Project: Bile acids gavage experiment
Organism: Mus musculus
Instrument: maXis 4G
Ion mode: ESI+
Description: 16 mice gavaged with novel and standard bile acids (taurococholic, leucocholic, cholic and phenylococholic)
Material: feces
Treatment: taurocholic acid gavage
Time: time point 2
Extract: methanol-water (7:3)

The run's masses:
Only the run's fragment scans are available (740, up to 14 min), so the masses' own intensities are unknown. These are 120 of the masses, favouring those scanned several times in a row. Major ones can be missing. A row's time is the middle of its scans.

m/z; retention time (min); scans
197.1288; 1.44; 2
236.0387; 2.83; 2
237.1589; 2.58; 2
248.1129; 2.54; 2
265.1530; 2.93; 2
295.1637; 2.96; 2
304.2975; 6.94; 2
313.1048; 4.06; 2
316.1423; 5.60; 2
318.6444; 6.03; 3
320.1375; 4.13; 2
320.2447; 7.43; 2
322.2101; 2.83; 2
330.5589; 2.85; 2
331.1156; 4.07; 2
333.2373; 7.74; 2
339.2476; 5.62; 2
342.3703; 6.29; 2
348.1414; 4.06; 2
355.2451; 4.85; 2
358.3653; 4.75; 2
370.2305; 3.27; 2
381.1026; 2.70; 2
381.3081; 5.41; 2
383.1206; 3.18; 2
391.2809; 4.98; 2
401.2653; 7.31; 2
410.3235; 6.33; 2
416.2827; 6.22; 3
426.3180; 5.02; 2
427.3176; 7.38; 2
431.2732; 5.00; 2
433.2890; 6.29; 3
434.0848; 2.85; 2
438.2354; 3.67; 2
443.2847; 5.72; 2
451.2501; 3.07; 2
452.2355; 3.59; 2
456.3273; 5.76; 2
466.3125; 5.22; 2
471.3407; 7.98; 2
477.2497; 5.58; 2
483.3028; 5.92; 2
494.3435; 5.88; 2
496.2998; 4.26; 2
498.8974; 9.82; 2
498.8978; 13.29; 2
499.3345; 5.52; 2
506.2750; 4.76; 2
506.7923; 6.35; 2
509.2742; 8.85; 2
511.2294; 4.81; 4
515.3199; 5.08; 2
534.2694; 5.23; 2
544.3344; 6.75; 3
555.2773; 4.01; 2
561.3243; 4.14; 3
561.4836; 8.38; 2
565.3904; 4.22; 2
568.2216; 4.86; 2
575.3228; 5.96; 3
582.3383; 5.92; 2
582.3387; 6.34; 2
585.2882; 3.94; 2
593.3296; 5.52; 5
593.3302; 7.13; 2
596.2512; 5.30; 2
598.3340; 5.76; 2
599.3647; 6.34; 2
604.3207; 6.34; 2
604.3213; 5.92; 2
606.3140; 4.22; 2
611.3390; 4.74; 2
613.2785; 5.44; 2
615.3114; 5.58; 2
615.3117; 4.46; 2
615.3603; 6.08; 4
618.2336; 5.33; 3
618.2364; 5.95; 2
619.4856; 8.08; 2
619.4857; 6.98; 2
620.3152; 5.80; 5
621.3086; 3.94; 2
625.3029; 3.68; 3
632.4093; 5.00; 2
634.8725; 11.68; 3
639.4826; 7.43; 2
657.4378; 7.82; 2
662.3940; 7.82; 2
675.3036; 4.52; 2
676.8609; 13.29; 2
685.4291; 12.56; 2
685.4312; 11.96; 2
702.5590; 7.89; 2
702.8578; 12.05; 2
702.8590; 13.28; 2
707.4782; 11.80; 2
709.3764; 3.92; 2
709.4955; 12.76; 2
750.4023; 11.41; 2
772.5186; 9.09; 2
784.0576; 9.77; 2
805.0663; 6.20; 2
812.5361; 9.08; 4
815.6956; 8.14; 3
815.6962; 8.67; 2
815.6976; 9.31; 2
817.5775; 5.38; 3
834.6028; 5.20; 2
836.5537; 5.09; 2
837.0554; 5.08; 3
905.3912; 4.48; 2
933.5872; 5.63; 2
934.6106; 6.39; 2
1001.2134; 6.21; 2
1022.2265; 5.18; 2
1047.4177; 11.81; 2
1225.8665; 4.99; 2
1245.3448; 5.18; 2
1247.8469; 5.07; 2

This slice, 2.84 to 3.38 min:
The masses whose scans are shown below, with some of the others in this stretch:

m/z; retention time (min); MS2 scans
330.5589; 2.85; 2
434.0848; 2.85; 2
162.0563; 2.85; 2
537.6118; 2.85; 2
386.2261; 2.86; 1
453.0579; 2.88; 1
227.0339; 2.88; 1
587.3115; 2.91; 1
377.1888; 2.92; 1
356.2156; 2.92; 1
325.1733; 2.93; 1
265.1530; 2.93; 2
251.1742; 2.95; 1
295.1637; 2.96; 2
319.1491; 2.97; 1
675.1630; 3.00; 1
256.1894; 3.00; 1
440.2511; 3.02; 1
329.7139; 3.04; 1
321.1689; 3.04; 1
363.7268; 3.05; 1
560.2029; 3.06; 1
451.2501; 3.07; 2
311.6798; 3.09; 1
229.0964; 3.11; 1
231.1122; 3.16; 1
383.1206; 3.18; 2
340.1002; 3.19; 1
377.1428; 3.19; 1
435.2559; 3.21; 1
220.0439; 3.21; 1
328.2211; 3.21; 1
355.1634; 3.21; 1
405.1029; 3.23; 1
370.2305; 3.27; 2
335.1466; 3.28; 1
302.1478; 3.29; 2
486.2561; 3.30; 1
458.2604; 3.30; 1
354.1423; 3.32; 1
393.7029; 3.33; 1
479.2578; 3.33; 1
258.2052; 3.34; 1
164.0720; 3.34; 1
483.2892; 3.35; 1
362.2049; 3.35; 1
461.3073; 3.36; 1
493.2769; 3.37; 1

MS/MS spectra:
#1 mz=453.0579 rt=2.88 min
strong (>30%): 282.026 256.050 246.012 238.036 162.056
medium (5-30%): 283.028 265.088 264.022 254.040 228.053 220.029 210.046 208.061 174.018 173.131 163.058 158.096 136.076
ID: Ranked ion formulas (unconfirmed): C18H17N2O10S+ 0.26. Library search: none.

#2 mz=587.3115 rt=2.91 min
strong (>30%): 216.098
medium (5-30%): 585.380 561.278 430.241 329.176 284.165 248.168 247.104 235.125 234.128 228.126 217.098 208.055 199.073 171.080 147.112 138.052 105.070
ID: Small ions: 147.112 C6H15N2O2+, 105.070 C8H9+. No formula scored well. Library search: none.

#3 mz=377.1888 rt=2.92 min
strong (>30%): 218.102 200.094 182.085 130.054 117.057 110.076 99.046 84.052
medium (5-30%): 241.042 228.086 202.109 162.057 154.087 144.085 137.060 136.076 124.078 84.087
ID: Small ions: 154.087 C8H12NO2+. No formula scored well. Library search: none.

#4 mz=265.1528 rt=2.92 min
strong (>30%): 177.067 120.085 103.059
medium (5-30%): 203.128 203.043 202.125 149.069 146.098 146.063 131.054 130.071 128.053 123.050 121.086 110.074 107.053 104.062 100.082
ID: Ion C14H21N2O3+, likely [M+H]+ of C14H20N2O3; structure open. Some main peaks are unassigned, so the spectrum may be mixed.

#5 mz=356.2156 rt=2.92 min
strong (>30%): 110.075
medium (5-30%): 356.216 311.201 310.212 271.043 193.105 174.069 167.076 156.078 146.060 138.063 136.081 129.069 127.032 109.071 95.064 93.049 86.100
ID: Ion C17H30N3O5+, likely [M+H]+ of C17H29N3O5; structure open. Some main peaks are unassigned, so the spectrum may be mixed.

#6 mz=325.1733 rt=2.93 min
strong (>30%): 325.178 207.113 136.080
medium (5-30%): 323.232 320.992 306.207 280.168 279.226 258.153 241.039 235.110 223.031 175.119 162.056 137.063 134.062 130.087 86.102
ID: Best ion formula, uncertain: C16H25N2O5+. The call may need more than this one scan.

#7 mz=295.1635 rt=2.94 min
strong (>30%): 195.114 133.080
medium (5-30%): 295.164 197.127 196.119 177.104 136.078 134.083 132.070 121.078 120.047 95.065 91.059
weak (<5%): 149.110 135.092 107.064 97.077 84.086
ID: Ion C15H23N2O4+, likely [M+H]+ of C15H22N2O4; structure open.

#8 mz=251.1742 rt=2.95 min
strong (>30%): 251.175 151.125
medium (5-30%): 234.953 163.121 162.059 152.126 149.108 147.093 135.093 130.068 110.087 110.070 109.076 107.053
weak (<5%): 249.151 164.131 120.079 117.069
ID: Ion C14H23N2O2+, likely [M+H]+ of C14H22N2O2; structure open. Some main peaks are unassigned, so the spectrum may be mixed.

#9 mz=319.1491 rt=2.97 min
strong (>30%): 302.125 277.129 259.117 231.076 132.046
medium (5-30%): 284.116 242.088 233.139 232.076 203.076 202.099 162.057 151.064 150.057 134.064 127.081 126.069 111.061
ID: Ion C14H19N6O3+, likely [M+H]+ of C14H18N6O3; structure open.
Assigned peaks:
- 132.046 C8H6NO+
- 151.064 C8H9NO2+•
- 231.076 C12H11N2O3+ loss of C2H8N4
- 232.076 C14H8N4+•
- 233.139 C12H17N4O+ loss of C2H2N2O2
- 277.129 C13H17N4O3+ loss of CH2N2
- 284.116 C14H14N5O2+ loss of H2O + NH3
- 302.125 C14H16N5O3+ loss of NH3

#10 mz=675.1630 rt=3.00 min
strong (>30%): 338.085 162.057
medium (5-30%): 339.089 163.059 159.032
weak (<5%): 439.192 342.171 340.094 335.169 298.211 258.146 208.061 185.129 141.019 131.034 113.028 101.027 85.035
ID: Best ion formula, uncertain: C30H31N2O16+.

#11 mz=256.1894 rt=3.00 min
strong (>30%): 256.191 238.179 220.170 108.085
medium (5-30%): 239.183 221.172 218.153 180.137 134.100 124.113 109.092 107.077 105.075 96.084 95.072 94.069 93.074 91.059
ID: Ion C14H26NO3+, likely [M+H]+ of C14H25NO3; structure open. A better scan would help confirm this.
Assigned peaks:
- 124.113 C8H14N+
- 180.137 C11H18NO+ loss of C3H8O2
- 220.170 C14H22NO+ loss of 2 H2O
- 238.179 C14H24NO2+ loss of H2O
- 256.191 C14H26NO3+ precursor

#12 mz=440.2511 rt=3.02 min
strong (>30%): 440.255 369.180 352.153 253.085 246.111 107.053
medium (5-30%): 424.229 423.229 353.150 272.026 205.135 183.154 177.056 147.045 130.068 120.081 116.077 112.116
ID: Precursor loses NH3 to 423.229. Small ions: 120.081 C8H10N+. Possible markers: 120.081 (phenylalanine immonium). No formula scored well. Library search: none.

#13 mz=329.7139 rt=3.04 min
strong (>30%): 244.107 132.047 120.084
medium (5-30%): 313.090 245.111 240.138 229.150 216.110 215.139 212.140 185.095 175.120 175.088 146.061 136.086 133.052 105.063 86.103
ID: No formula scored well. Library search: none.

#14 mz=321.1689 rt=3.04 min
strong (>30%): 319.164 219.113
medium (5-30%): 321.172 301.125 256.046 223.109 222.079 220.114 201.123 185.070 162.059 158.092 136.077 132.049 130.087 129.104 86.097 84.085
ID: Small ions: 136.077 C8H10NO+, 130.087 C6H12NO2+, 86.097 C5H12N+. No formula scored well. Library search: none.

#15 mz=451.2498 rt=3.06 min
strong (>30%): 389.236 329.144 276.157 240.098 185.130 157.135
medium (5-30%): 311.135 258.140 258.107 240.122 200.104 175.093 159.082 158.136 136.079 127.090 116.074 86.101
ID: Small ions: 157.135 C8H17N2O+. No formula scored well. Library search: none.

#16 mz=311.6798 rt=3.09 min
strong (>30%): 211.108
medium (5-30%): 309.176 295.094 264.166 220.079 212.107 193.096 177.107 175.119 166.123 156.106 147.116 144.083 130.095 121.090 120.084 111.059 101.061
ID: Small ions: 101.061 C5H9O2+. No formula scored well. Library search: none.

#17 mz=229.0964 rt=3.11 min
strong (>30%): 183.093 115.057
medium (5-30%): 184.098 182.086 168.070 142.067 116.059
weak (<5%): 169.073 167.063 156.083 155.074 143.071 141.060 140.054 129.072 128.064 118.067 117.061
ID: Ion C13H13N2O2+, likely [M+H]+ of C13H12N2O2; structure open. A better scan would help confirm this.
Assigned peaks:
- 183.093 C12H11N2+ loss of CH2O2
Structure candidates for C13H12N2O2 [M+H]+, most likely first:
- CC1=NC(C(=O)O)Cc2c1[nH]c1ccccc21 (32%)
- CC1=NCC(C(=O)O)c2c1[nH]c1ccccc21 (4%)
- something else (64%)

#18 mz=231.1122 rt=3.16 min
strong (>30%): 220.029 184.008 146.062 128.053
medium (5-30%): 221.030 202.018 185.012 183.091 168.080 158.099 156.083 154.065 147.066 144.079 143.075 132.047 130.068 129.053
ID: Ion C13H15N2O2+, likely [M+H]+ of C13H14N2O2; structure open. Some main peaks are unassigned, so the spectrum may be mixed.

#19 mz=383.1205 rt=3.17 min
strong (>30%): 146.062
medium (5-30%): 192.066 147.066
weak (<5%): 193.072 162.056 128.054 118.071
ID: The ion is C20H19N2O6+. This ion alone may not settle the call. Some main peaks are unassigned, so the spectrum may be mixed.

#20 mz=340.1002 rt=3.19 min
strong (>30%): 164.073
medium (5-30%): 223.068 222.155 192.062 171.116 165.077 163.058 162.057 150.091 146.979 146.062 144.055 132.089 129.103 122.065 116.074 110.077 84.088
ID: Best ion formula, uncertain: C15H18NO8+. A better scan would help confirm this. Some main peaks are unassigned, so the spectrum may be mixed.

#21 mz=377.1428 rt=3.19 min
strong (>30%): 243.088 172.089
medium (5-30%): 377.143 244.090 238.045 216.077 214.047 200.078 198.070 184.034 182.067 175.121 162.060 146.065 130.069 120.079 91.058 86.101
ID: Tentatively Riboflavin, Cc1cc2nc3c(=O)[nH]c(=O)nc-3n(CC(O)C(O)C(O)CO)c2cc1C (C17H20N4O6, [M+H]+). Class: Pteridines and derivatives.
Assigned peaks:
- 172.089 C12H12O+•
- 182.067 C5H12NO6+
- 214.047 C7H8N3O5+
- 216.077 C11H10N3O2+
- 238.045 C9H8N3O5+
- 377.143 C17H21N4O6+ precursor
Structure candidates for C17H20N4O6 [M+H]+, most likely first:
- Riboflavin, Cc1cc2nc3c(=O)[nH]c(=O)nc-3n(CC(O)C(O)C(O)CO)c2cc1C (60%)
- Cc1cc2nc(-c3nnco3)c(=O)n(CC(O)C(O)C(O)CO)c2cc1C (10%)
- Cc1cc2nc3[nH]c(=O)n(CC(O)C(O)C(O)CO)c(=O)c3nc2cc1C (8%)
- something else (22%)

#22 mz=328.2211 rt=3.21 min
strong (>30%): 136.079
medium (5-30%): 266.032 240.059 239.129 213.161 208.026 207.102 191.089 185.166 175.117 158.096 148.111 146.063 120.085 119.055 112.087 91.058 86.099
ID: Best ion formula, uncertain: C16H30N3O4+. The call may need more than this one scan. Some main peaks are unassigned, so the spectrum may be mixed.

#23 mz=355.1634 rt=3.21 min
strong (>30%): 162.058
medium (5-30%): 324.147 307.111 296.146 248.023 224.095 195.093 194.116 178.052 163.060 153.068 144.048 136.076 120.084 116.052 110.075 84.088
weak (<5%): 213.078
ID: Ion C20H23N2O4+, likely [M+H]+ of C20H22N2O4; structure open. Some main peaks are unassigned, so the spectrum may be mixed.

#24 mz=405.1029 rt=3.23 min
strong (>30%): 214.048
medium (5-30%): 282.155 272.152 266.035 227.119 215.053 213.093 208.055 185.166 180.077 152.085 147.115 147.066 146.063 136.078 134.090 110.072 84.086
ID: Tentatively (2-oxo-2,3-dihydro-1H-indol-3-yl)acetic acid, O=C(O)CC1C(O)=Nc2ccccc21 (C10H9NO3, [2M+Na]+). This ion alone may not settle the call.
Assigned peaks:
- 152.085 C9H12O2+•
- 214.048 C10H9NNaO3+
- 227.119 C14H15N2O+

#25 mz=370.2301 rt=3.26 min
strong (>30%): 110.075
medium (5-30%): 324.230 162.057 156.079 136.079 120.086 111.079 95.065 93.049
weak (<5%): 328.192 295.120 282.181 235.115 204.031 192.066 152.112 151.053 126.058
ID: Best ion formula, uncertain: C18H32N3O5+. A better scan would help confirm this. Some main peaks are unassigned, so the spectrum may be mixed.

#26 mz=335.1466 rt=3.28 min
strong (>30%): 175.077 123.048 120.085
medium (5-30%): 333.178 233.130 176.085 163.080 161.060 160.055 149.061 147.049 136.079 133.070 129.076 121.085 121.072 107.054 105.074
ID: Ion C18H23O6+, likely [M+H]+ of C18H22O6; structure open.

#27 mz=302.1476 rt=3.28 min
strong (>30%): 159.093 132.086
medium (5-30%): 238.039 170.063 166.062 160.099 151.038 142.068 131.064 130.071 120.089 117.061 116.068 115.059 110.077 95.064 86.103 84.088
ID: Best ion formula, uncertain: C16H20N3O3+. Some main peaks are unassigned, so the spectrum may be mixed.

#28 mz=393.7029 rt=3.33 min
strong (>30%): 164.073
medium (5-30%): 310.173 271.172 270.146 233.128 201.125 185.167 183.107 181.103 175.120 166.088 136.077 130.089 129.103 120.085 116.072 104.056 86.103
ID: Small ions: 136.077 C8H10NO+, 129.103 C6H13N2O+. No formula scored well. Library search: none.

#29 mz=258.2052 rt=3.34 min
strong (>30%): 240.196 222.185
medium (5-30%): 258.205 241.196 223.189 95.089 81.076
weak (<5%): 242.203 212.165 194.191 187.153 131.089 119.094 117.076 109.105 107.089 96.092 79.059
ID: Ion C14H28NO3+, likely [M+H]+ of C14H27NO3; structure open.
Assigned peaks:
- 194.191 C13H24N+ loss of CH2O2 + H2O
- 212.165 C12H22NO2+ loss of C2H6O
- 222.185 C14H24NO+ loss of 2 H2O
- 240.196 C14H26NO2+ loss of H2O
- 258.205 C14H28NO3+ precursor
Structure candidates for C14H27NO3 [M+H]+, most likely first:
- CC1NC(CCCCCCCC(=O)O)CCC1O (12%)
- something else (88%)

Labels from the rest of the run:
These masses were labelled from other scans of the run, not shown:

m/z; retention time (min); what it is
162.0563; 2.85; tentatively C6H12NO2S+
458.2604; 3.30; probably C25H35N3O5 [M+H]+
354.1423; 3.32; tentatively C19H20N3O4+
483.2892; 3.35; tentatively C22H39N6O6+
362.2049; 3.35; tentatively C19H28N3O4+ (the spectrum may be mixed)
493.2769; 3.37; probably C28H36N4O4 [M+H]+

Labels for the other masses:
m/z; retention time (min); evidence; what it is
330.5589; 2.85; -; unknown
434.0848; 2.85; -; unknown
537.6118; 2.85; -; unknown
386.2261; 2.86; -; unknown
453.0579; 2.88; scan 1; unknown
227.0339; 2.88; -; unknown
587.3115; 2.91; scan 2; unknown
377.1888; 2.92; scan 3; unknown
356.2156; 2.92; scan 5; probably C17H29N3O5 [M+H]+ (the spectrum may be mixed)
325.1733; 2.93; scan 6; tentatively C16H25N2O5+
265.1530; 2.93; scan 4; probably C14H20N2O3 [M+H]+ (the spectrum may be mixed)
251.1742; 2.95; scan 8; probably C14H22N2O2 [M+H]+ (the spectrum may be mixed)
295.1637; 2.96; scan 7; probably C15H22N2O4 [M+H]+
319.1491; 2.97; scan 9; probably C14H18N6O3 [M+H]+
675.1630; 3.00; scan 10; tentatively C30H31N2O16+
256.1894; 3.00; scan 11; probably C14H25NO3 [M+H]+
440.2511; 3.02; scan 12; unknown
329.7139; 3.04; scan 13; unknown
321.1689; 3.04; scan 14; unknown
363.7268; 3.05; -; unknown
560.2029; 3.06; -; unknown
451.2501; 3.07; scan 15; unknown
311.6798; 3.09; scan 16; unknown
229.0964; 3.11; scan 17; probably C13H12N2O2 [M+H]+
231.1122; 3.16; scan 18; probably C13H14N2O2 [M+H]+ (the spectrum may be mixed)
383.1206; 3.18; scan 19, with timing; probably [2M+H]+ of the molecule that gives 405.1029 (tentatively (2-oxo-2,3-dihydro-1H-indol-3-yl)acetic acid)
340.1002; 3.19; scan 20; tentatively C15H18NO8+ (the spectrum may be mixed)
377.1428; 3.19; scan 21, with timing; tentatively Riboflavin, C17H20N4O6 [M+H]+, though it may just be [M+Na]+ of the molecule that gives 355.1634 (C20H22N2O4)
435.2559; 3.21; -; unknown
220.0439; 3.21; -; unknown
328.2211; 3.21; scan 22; tentatively C16H30N3O4+ (the spectrum may be mixed)
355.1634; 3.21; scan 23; probably C20H22N2O4 [M+H]+ (the spectrum may be mixed)
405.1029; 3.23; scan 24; tentatively (2-oxo-2,3-dihydro-1H-indol-3-yl)acetic acid, C10H9NO3 [2M+Na]+
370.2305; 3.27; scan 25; tentatively C18H32N3O5+ (the spectrum may be mixed)
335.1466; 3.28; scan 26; probably C18H22O6 [M+H]+
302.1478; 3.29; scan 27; tentatively C16H20N3O3+ (the spectrum may be mixed)
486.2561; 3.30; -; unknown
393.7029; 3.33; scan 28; unknown
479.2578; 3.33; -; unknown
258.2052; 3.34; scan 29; probably C14H27NO3 [M+H]+
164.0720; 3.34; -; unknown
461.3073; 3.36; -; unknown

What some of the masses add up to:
- At 3.23 min, 2 masses probably come from one molecule, tentatively (2-oxo-2,3-dihydro-1H-indol-3-yl)acetic acid (C10H9NO3): 405.1029 [2M+Na]+ and 383.1206 [2M+H]+.